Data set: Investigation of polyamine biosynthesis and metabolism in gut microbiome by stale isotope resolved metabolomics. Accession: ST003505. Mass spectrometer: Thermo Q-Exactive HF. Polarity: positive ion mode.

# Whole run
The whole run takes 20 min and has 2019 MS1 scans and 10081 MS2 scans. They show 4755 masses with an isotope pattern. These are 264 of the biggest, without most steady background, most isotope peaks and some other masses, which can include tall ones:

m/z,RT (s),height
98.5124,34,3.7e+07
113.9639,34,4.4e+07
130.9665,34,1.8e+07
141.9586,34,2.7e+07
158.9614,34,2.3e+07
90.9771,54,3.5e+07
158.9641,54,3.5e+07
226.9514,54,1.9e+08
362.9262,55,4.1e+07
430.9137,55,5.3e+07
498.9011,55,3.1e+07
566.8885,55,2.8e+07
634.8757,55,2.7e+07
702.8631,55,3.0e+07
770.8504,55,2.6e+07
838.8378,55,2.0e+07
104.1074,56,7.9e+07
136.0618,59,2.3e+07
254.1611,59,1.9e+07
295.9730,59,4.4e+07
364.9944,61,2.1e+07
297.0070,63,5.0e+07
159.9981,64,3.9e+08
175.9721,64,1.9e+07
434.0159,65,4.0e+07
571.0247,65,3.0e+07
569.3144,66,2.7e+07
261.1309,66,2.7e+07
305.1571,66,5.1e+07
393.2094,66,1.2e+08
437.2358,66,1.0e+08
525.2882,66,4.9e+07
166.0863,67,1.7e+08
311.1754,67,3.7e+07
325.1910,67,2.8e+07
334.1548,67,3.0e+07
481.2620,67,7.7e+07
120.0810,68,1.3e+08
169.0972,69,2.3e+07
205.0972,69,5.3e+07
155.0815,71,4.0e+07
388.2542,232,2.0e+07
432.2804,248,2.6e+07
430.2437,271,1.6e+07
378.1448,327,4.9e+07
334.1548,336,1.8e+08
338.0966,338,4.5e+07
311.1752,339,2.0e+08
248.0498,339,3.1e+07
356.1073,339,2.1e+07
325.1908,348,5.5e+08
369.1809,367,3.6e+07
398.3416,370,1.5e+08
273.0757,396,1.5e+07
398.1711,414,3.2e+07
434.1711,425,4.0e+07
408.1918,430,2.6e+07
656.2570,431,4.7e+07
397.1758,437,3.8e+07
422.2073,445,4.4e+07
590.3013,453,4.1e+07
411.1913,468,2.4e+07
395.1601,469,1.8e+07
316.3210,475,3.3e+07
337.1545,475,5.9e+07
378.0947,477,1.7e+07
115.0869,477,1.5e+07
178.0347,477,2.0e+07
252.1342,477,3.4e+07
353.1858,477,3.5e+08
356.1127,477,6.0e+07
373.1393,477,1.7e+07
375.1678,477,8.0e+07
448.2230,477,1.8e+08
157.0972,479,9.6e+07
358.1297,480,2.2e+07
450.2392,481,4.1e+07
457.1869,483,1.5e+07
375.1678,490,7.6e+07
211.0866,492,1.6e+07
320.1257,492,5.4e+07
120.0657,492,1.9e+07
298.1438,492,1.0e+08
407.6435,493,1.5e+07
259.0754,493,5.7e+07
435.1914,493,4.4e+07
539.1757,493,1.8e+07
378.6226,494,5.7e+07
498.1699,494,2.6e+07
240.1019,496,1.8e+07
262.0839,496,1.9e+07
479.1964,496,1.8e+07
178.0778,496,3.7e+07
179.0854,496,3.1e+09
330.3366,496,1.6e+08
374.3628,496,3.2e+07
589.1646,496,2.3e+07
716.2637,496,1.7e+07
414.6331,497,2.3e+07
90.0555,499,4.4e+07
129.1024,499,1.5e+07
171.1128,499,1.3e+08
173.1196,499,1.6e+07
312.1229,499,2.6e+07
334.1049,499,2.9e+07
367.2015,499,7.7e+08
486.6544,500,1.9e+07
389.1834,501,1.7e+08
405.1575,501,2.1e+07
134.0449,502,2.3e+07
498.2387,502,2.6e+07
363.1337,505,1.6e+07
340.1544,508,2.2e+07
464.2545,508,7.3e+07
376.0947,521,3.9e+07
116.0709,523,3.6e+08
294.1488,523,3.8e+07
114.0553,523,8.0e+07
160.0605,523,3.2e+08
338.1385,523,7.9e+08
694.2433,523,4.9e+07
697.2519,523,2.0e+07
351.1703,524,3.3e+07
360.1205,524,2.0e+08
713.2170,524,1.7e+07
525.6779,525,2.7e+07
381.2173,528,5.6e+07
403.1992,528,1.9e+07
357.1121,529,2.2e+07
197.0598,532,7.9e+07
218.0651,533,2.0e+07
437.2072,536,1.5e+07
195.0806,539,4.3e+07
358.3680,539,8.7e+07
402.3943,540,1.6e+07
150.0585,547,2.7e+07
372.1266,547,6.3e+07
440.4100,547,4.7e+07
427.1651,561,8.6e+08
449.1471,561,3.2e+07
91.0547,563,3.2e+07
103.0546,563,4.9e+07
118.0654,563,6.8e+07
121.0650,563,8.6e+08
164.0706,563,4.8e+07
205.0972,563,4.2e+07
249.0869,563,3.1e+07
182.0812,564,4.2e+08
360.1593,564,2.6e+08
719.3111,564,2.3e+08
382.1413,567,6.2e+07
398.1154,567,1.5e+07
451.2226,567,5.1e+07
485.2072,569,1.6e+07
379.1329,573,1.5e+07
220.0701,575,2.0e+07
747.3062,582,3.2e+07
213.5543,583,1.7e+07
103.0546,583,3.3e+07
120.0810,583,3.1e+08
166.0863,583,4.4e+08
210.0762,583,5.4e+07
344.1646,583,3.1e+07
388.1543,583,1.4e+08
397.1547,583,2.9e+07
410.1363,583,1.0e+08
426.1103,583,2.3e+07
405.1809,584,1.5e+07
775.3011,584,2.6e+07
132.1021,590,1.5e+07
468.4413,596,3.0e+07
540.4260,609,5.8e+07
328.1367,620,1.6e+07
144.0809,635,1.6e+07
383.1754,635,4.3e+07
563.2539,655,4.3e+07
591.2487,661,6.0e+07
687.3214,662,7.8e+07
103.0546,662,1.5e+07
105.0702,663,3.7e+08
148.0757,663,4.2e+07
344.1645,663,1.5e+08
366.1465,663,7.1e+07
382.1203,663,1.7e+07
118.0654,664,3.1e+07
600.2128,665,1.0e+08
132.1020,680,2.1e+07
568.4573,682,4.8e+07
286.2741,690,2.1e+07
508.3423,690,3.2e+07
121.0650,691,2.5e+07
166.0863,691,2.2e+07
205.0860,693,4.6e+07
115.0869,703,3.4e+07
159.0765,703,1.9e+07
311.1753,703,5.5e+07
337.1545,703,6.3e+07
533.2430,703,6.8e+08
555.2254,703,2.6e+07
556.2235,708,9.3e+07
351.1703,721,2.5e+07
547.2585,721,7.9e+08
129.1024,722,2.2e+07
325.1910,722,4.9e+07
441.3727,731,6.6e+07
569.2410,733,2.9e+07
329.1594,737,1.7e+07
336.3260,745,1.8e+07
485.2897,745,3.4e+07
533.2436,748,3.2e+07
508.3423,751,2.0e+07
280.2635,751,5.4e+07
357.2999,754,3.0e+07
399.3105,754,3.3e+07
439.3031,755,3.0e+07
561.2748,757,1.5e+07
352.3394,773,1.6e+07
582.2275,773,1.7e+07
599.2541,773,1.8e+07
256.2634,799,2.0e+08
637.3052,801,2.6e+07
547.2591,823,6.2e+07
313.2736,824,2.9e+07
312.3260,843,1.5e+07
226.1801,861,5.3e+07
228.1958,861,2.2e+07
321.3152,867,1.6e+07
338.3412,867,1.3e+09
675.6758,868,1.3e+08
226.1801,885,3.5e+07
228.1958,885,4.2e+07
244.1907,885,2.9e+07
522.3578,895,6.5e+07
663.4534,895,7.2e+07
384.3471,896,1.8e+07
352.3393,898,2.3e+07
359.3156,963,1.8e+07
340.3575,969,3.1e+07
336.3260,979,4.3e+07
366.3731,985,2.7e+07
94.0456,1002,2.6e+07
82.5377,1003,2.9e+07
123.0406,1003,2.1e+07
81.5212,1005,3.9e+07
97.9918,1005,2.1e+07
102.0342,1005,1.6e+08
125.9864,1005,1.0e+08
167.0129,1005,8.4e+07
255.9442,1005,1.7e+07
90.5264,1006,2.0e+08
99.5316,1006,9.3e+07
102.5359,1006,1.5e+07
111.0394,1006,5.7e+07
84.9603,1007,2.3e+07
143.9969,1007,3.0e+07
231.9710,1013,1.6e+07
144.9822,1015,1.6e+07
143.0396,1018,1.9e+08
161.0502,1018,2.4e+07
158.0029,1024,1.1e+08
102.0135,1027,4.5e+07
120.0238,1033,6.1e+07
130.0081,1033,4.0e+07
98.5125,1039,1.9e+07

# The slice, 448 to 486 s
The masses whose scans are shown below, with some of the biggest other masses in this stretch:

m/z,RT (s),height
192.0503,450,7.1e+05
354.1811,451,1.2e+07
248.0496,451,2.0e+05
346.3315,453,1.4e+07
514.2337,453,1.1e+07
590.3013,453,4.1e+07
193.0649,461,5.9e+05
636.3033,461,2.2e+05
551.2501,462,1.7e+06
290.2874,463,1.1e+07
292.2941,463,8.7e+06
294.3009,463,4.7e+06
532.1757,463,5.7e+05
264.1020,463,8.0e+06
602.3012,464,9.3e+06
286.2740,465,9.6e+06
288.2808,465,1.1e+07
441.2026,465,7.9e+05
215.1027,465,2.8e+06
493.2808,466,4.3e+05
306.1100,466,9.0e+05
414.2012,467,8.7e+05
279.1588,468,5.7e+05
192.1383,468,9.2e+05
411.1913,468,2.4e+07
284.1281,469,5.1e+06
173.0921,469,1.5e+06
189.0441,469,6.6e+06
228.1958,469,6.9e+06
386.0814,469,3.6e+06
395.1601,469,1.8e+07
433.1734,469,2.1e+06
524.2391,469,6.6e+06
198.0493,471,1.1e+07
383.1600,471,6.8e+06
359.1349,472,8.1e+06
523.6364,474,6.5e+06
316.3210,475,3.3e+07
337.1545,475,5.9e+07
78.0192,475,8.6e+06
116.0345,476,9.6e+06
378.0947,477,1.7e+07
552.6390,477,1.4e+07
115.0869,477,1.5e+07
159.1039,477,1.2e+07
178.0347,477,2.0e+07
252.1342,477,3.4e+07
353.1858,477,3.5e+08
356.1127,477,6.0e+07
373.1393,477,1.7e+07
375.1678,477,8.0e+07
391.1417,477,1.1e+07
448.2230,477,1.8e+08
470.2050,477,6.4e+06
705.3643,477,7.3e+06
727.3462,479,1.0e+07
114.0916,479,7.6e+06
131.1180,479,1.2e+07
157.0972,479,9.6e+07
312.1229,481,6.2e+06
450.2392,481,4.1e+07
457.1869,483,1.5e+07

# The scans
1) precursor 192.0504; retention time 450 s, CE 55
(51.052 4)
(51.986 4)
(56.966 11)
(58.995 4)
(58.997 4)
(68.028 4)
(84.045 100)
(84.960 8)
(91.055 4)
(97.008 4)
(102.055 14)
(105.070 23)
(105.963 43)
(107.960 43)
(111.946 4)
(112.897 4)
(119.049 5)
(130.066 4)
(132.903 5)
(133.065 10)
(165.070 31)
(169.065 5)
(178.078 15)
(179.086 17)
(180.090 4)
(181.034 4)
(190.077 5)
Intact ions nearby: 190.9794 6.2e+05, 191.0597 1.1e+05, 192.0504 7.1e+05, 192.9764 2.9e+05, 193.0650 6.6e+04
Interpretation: Likely formula C6H9NO6 ([M+H]+, ion C6H10NO6+). Much of the strong signal is not assigned to this ion.

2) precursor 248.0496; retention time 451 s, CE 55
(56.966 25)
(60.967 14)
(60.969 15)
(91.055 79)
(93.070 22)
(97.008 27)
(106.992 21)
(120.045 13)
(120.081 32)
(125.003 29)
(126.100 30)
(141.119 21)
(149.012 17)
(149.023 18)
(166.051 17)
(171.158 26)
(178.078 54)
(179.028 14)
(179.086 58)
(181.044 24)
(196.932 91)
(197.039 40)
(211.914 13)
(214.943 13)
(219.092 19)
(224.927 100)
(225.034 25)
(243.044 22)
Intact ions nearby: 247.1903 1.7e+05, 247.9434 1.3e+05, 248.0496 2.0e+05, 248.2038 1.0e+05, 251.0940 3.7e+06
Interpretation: Small ions: 93.070 C7H9+, 91.055 C7H7+. Often a marker: 91.055 (benzyl or tropylium); isomers are possible. The spectrum may be mixed.

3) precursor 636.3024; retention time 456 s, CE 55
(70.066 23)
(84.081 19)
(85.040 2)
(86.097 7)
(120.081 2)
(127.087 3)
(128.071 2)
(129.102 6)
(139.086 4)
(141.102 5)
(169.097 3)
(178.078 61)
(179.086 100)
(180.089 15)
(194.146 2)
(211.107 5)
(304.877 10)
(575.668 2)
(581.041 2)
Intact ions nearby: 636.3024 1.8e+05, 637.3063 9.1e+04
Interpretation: Formula only (level 4): C32H36F3N9O2, [M+H]+.
Peaks: m/z 70.066 C4H8N+; m/z 84.081 C5H10N+; m/z 86.097 C5H12N+; m/z 129.102 C6H13N2O+; m/z 139.086 C7H11N2O+; m/z 141.102 C7H13N2O+; m/z 178.078 C9H9FN3+

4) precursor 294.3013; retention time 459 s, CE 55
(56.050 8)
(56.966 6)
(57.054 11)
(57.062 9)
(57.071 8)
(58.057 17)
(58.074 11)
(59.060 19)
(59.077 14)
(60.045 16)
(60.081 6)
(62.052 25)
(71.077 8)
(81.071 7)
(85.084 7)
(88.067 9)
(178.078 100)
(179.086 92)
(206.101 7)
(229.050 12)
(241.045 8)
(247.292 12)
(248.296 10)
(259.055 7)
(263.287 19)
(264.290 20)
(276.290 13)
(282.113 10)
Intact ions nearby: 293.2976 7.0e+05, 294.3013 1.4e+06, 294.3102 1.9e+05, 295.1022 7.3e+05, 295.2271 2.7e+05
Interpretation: Precursor loses H2O to 276.290, CH2O to 264.290, CH2O2 to 248.296. Small ions: 81.071 C6H9+, 59.060 C2H7N2+.

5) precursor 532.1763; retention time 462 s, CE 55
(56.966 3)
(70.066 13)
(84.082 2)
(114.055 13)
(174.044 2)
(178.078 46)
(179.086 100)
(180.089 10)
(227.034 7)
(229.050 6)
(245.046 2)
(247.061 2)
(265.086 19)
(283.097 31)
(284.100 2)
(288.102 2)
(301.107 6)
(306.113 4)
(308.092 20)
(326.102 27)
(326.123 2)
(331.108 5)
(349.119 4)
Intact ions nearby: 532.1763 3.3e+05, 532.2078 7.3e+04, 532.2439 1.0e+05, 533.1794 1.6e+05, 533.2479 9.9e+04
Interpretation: Small ions: 114.055 C5H8NO2+, 70.066 C4H8N+.

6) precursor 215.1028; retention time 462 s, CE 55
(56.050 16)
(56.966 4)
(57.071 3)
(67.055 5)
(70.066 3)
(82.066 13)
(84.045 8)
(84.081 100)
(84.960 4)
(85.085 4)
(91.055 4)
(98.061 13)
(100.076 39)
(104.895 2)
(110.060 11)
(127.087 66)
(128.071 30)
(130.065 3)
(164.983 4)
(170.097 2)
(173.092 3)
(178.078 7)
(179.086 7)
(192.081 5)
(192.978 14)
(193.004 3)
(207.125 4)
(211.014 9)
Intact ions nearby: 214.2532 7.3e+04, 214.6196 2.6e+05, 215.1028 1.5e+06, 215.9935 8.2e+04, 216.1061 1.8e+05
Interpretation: The ion is C9H15N2O4+. Estimated probability 1.00.
Peaks: m/z 56.050 C3H6N+; m/z 67.055 C5H7+; m/z 82.066 C5H8N+; m/z 84.045 C4H6NO+; m/z 84.081 C5H10N+; m/z 98.061 C5H8NO+; m/z 100.076 C5H10NO+; m/z 110.060 C6H8NO+; m/z 127.087 C6H11N2O+ loss of C3H4O3; m/z 128.071 C6H10NO2+ loss of C3H5NO2

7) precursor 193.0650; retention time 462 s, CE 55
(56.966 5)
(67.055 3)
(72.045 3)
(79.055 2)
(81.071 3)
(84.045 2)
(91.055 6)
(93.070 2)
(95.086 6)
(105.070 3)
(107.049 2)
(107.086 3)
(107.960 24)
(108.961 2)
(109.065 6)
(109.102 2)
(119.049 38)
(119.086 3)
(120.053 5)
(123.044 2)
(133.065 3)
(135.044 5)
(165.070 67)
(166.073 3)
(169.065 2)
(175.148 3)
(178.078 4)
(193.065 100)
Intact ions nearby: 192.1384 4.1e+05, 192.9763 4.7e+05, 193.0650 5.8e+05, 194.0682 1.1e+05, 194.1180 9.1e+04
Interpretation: Best ion formula, uncertain: C14H9O+. Estimated probability 0.57. The spectrum may be mixed.
Peaks: m/z 165.070 C13H9+ loss of CO; m/z 193.065 C14H9O+ precursor

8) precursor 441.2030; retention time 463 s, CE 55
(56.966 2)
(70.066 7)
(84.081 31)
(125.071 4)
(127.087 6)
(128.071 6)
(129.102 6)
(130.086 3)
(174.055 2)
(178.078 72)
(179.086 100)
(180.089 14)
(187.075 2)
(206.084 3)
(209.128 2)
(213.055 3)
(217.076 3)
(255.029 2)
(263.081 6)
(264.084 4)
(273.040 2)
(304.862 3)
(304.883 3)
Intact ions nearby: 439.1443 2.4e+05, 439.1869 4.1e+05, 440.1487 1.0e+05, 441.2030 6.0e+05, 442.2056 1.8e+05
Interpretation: Best ion formula, uncertain: C24H29N2O6+. Estimated probability 0.57.
Peaks: m/z 70.066 C4H8N+; m/z 84.081 C5H10N+; m/z 127.087 C6H11N2O+; m/z 128.071 C6H10NO2+; m/z 129.102 C6H13N2O+; m/z 178.078 C14H10+•; m/z 179.086 C14H11+
Chance of each structure for C24H28N2O6 [M+H]+: Fmoc-Dab(Boc)-OH, CC(C)(C)OC(=O)NCCC(NC(=O)OCC1c2ccccc2-c2ccccc21)C(=O)O 21%; CC(C)(C)OC(=O)NCCN(CC(=O)O)C(=O)OCC1c2ccccc2-c2ccccc21 5%; Boc-Dab(Fmoc)-OH, CC(C)(C)OC(=O)NC(CCNC(=O)OCC1c2ccccc2-c2ccccc21)C(=O)O 5%; CC(NC(=O)OC(C)(C)C)C(NC(=O)OCC1c2ccccc2-c2ccccc21)C(=O)O 3%; other 66%

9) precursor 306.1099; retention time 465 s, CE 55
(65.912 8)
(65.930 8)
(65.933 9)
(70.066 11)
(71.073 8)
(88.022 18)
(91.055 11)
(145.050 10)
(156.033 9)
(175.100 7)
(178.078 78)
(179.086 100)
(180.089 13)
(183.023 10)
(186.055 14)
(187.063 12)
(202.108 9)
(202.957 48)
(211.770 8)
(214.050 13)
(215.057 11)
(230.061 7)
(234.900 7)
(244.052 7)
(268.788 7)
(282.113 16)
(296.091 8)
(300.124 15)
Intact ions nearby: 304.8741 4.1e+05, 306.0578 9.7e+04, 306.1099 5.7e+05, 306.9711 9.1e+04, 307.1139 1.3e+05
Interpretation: The ion is C17H17NNaO3+. This ion alone may not settle the call. Estimated probability 0.97.
Peaks: m/z 70.066 C4H8N+; m/z 91.055 C7H7+; m/z 178.078 C14H10+•; m/z 179.086 C14H11+; m/z 186.055 C11H8NO2+; m/z 187.063 C11H9NO2+•; m/z 214.050 C12H8NO3+ loss of C5H9Na; m/z 282.113 C17H16NO3+ loss of HNa

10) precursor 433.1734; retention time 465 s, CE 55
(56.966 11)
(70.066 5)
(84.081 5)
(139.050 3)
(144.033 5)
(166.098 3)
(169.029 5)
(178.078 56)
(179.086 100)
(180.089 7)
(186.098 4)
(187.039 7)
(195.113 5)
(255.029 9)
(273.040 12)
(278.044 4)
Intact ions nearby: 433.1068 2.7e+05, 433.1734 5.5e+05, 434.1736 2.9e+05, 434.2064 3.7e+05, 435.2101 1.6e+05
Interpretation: Likely formula C23H26N2O5 ([M+Na]+, ion C23H26N2NaO5+). This ion alone may not settle the call. Estimated probability 0.92.
Peaks: m/z 70.066 C4H8N+; m/z 84.081 C5H10N+; m/z 178.078 C14H10+•; m/z 179.086 C14H11+; m/z 187.039 C11H7O3+; m/z 195.113 C10H15N2O2+; m/z 273.040 C15H8NNaO3+•

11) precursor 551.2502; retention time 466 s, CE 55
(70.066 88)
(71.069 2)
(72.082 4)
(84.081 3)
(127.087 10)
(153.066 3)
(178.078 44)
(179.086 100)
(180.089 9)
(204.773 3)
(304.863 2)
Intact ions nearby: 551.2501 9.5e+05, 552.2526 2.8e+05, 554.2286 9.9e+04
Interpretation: The ion is C29H35N4O7+. Estimated probability 0.95.
Peaks: m/z 70.066 C4H8N+; m/z 72.082 C4H10N+; m/z 127.087 C6H11N2O+; m/z 178.078 C14H10+•; m/z 179.086 C14H11+

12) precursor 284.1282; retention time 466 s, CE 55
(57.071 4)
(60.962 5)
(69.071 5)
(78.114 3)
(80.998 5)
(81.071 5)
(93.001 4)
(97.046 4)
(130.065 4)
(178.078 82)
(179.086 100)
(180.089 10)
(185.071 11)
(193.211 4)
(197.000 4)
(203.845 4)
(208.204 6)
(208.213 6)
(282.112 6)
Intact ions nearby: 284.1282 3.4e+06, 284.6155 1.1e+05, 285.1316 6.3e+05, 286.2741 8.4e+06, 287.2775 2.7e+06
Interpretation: The ion is C17H18NO3+. Estimated probability 0.99. Class: Fluorenes.
Peaks: m/z 57.071 C4H9+; m/z 69.071 C5H9+; m/z 80.998 C4HO2+; m/z 81.071 C6H9+; m/z 178.078 C14H10+•; m/z 179.086 C14H11+

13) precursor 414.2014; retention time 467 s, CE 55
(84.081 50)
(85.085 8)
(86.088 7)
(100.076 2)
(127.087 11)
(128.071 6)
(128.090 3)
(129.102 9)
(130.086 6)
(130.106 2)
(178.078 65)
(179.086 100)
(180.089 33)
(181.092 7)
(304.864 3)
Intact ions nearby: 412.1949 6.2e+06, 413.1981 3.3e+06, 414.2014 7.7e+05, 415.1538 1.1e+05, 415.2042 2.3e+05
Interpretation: The ion is C22H28N3O5+. This ion alone may not settle the call. Estimated probability 0.92.
Peaks: m/z 84.081 C5H10N+; m/z 127.087 C6H11N2O+; m/z 128.071 C6H10NO2+; m/z 129.102 C6H13N2O+; m/z 130.086 C6H12NO2+; m/z 178.078 C14H10+•; m/z 179.086 C14H11+

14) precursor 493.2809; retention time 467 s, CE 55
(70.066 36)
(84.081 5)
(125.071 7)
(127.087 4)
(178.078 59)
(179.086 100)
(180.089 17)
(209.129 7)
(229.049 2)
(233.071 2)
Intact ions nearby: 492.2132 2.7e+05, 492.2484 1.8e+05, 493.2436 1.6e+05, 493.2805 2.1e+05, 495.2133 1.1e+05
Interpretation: Best ion formula, uncertain: C28H37N4O4+. Estimated probability 0.57.
Peaks: m/z 70.066 C4H8N+; m/z 84.081 C5H10N+; m/z 125.071 C6H9N2O+; m/z 178.078 C14H10+•; m/z 179.086 C14H11+; m/z 209.129 C11H17N2O2+
Chance of each structure for C28H36N4O4 [M+H]+: CC(C)NC(=O)C(CCCNC(=O)OCC1c2ccccc2-c2ccccc21)NC(=O)C1CCCN1 10%; CCOc1ccc(NC(=O)C(Cc2ccccc2)NC(=O)C2CCN(C(=O)C3CCCN3)CC2)cc1 3%; other 87%

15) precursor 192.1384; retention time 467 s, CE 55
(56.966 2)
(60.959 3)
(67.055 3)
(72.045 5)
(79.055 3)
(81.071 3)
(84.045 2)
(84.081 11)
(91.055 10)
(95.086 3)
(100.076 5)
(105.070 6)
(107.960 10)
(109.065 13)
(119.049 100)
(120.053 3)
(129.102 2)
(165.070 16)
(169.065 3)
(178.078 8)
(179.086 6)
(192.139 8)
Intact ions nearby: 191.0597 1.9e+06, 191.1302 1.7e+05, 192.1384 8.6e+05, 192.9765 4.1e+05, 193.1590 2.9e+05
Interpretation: Likely formula C12H17NO ([M+H]+, ion C12H18NO+). Estimated probability 1.00.
Peaks: m/z 72.045 C3H6NO+; m/z 84.081 C5H10N+; m/z 91.055 C7H7+; m/z 100.076 C5H10NO+ loss of C7H8; m/z 105.070 C8H9+ loss of C4H9NO; m/z 109.065 C7H9O+ loss of C5H9N; m/z 119.049 C8H7O+ loss of C4H11N; m/z 192.139 C12H18NO+ precursor
Chance of each structure for C12H17NO [M+H]+: DEET, CCN(CC)C(=O)c1cccc(C)c1 22%; other 78%

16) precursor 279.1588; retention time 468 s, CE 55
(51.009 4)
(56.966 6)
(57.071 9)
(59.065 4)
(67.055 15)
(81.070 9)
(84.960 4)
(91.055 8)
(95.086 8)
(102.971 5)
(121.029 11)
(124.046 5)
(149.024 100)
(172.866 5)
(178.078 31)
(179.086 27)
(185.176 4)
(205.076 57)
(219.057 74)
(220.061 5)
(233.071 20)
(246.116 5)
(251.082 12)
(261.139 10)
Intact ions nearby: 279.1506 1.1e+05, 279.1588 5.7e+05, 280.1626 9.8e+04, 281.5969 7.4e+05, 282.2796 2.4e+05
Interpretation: The ion is C16H23O4+. Estimated probability 0.94.
Peaks: m/z 57.071 C4H9+; m/z 67.055 C5H7+; m/z 81.070 C6H9+; m/z 91.055 C7H7+; m/z 95.086 C7H11+; m/z 121.029 C7H5O2+; m/z 149.024 C8H5O3+; m/z 178.078 C14H10+•; m/z 179.086 C14H11+
Chance of each structure for C16H22O4 [M+H]+: Dibutyl phthalate, CCCCOC(=O)c1ccccc1C(=O)OCCCC 19%; O=C1CCC2(CC1)OOC1(O2)C2CC3CC(C2)CC1C3 12%; Diisobutyl phthalate, CC(C)COC(=O)c1ccccc1C(=O)OCC(C)C 4%; other 65%

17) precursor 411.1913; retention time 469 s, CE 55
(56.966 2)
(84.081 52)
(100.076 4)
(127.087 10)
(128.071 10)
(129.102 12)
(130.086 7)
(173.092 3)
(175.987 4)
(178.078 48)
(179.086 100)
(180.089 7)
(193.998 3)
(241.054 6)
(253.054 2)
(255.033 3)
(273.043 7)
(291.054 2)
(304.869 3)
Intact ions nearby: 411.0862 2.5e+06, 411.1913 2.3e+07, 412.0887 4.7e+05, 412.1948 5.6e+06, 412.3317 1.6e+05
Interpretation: Comes out with scan 10, and the two masses fit one molecule, C23H26N2O5, as [M+Na]+ there and [M+H]+ here. The ion is then C23H27N2O5+.
Peaks: m/z 84.081 C5H10N+; m/z 127.087 C6H11N2O+; m/z 128.071 C6H10NO2+; m/z 129.102 C6H13N2O+; m/z 130.086 C6H12NO2+; m/z 178.078 C14H10+•; m/z 179.086 C14H11+
Chance of each structure for C23H26N2O5 [M+H]+: CC(=O)NCCCCC(NC(=O)OCC1c2ccccc2-c2ccccc21)C(=O)O 26%; CC(=O)NC(CCCCNC(=O)OCC1c2ccccc2-c2ccccc21)C(=O)O (in silico) 9%; other 65%

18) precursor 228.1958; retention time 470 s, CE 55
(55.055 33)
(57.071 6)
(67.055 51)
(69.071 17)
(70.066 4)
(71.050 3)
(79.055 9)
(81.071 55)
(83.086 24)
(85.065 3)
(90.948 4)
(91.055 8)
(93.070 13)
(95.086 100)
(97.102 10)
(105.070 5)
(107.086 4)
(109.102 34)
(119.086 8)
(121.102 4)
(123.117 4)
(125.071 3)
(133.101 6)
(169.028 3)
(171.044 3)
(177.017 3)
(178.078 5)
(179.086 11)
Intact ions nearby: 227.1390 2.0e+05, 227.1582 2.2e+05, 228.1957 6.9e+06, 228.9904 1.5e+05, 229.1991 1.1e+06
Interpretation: The ion is C13H26NO2+. Estimated probability 1.00.
Peaks: m/z 55.055 C4H7+; m/z 57.071 C4H9+; m/z 67.055 C5H7+; m/z 69.071 C5H9+; m/z 79.055 C6H7+; m/z 81.071 C6H9+; m/z 83.086 C6H11+; m/z 91.055 C7H7+; m/z 93.070 C7H9+; m/z 95.086 C7H11+; m/z 97.102 C7H13+; m/z 105.070 C8H9+; m/z 107.086 C8H11+; m/z 109.102 C8H13+; m/z 119.086 C9H11+; m/z 133.101 C10H13+

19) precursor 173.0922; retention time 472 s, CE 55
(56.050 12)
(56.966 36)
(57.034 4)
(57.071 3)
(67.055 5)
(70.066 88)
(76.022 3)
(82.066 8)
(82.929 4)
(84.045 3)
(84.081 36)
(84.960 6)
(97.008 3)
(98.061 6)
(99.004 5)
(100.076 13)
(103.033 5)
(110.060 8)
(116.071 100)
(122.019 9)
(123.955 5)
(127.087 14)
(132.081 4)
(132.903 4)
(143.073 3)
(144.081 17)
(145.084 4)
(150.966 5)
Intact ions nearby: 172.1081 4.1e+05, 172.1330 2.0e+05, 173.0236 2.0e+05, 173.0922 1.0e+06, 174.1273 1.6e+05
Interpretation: Likely formula C7H12N2O3 ([M+H]+, ion C7H13N2O3+). Estimated probability 0.93. Class: Carboxylic acids and derivatives.
Peaks: m/z 56.050 C3H6N+; m/z 67.055 C5H7+; m/z 70.066 C4H8N+; m/z 82.066 C5H8N+ loss of C2H5NO3; m/z 84.081 C5H10N+ loss of C2H3NO3; m/z 98.061 C5H8NO+ loss of C2H5NO2; m/z 100.076 C5H10NO+ loss of C2H3NO2; m/z 110.060 C6H8NO+ loss of CH5NO2; m/z 116.071 C5H10NO2+ loss of C2H3NO; m/z 127.087 C6H11N2O+ loss of CH2O2
Chance of each structure for C7H12N2O3 [M+H]+: Glycyl-L-proline, NCC(=O)N1CCCC1C(=O)O 26%; other 74%

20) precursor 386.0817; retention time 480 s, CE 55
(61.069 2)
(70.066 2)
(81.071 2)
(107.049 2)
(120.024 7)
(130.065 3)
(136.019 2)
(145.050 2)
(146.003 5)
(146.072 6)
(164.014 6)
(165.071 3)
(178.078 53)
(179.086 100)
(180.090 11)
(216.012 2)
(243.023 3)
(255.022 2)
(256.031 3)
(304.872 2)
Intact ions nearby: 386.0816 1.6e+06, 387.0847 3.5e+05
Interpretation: Small ions: 146.072 C8H8N3+. Formula candidates: C15H17FN3O6S+ 0.11.

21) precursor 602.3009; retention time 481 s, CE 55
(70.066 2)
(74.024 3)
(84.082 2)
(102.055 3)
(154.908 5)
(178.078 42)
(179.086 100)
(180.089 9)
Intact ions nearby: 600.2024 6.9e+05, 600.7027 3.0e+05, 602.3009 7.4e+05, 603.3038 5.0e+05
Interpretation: No annotation.

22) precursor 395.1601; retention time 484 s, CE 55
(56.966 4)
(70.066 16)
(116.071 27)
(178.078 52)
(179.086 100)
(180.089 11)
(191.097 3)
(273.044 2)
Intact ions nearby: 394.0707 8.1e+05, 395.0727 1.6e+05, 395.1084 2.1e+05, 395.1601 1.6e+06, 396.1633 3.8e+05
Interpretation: Tentatively O=C(NCC(=O)N1CCCC1C(=O)O)OCC1c2ccccc2-c2ccccc21 or a related isomer (C22H22N2O5, [M+H]+). Estimated probability 0.57.
Peaks: m/z 70.066 C4H8N+; m/z 116.071 C5H10NO2+; m/z 178.078 C14H10+•; m/z 179.086 C14H11+

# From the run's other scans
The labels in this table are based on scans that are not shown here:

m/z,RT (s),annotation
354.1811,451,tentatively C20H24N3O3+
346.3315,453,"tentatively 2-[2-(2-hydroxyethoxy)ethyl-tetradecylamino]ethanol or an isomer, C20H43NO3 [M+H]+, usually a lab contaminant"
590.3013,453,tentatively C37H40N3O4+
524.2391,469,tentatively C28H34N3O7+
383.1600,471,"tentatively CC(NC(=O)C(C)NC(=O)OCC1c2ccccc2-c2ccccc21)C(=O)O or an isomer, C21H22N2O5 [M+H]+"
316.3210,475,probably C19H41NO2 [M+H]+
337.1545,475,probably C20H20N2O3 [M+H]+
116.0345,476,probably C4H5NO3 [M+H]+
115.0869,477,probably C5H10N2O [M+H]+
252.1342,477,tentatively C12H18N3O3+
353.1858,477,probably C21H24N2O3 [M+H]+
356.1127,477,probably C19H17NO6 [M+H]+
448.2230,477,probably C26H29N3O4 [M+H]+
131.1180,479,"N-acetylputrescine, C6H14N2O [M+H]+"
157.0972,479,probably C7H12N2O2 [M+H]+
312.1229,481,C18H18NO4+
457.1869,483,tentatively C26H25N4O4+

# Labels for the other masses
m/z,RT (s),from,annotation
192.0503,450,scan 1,probably C6H9NO6 [M+H]+ (the spectrum may be mixed)
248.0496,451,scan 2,unknown
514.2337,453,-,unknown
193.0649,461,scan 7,tentatively C14H9O+ (the spectrum may be mixed)
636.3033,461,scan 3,probably C32H36F3N9O2 [M+H]+
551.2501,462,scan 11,C29H35N4O7+
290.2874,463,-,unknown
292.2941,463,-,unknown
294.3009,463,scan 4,unknown
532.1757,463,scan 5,unknown
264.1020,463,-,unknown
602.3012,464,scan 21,unknown
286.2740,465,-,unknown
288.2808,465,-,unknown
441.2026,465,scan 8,tentatively C24H29N2O6+
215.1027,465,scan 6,C9H15N2O4+
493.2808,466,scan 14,tentatively C28H37N4O4+
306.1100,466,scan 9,probably C17H17NNaO3+
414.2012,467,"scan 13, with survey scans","probably an isotope peak of 413.1980, and not the ion that its scan alone suggests"
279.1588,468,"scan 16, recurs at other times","C16H23O4+ (perhaps background, or a peak's tail)"
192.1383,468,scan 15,probably C12H17NO [M+H]+
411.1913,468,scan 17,probably C23H26N2O5 [M+H]+
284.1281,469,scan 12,C17H18NO3+
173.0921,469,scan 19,probably C7H12N2O3 [M+H]+
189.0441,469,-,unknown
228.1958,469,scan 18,C13H26NO2+
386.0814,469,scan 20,unknown
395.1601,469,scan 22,"tentatively O=C(NCC(=O)N1CCCC1C(=O)O)OCC1c2ccccc2-c2ccccc21 or an isomer, C22H22N2O5 [M+H]+"
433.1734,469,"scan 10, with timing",probably [M+Na]+ of the molecule that gives 411.1913 (C23H26N2O5)
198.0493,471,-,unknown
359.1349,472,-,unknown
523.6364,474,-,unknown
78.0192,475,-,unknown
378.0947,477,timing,probably [M+Na]+ of the molecule that gives 356.1127 (C19H17NO6)
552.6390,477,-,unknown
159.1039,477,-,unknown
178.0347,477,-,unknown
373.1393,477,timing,probably [M+NH4]+ of the molecule that gives 356.1127 (C19H17NO6)
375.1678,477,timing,probably [M+Na]+ of the molecule that gives 353.1858 (C21H24N2O3)
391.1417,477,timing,probably [M+K]+ of the molecule that gives 353.1858 (C21H24N2O3)
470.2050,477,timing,probably [M+Na]+ of the molecule that gives 448.2230 (C26H29N3O4)
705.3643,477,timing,probably [2M+H]+ of the molecule that gives 353.1858 (C21H24N2O3)
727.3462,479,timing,probably [2M+Na]+ of the molecule that gives 353.1858 (C21H24N2O3)
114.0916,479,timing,probably [M+H-NH3]+ of the molecule that gives 131.1180 (N-acetylputrescine)
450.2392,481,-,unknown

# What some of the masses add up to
- At 468 s, 2 masses probably come from one molecule, C23H26N2O5: 411.1913 [M+H]+ and 433.1734 [M+Na]+.
- At 477 s, 5 masses probably come from one molecule, C21H24N2O3: 353.1858 [M+H]+, 375.1678 [M+Na]+, 391.1417 [M+K]+, 705.3643 [2M+H]+ and 727.3462 [2M+Na]+.
- At 477 s, 2 masses probably come from one molecule, C26H29N3O4: 448.2230 [M+H]+ and 470.2050 [M+Na]+.
- At 477 s, 3 masses probably come from one molecule, C19H17NO6: 356.1127 [M+H]+, 378.0947 [M+Na]+ and 373.1393 [M+NH4]+.
- At 479 s, 2 masses probably come from one molecule, N-acetylputrescine (C6H14N2O): 131.1180 [M+H]+ and 114.0916 [M+H-NH3]+.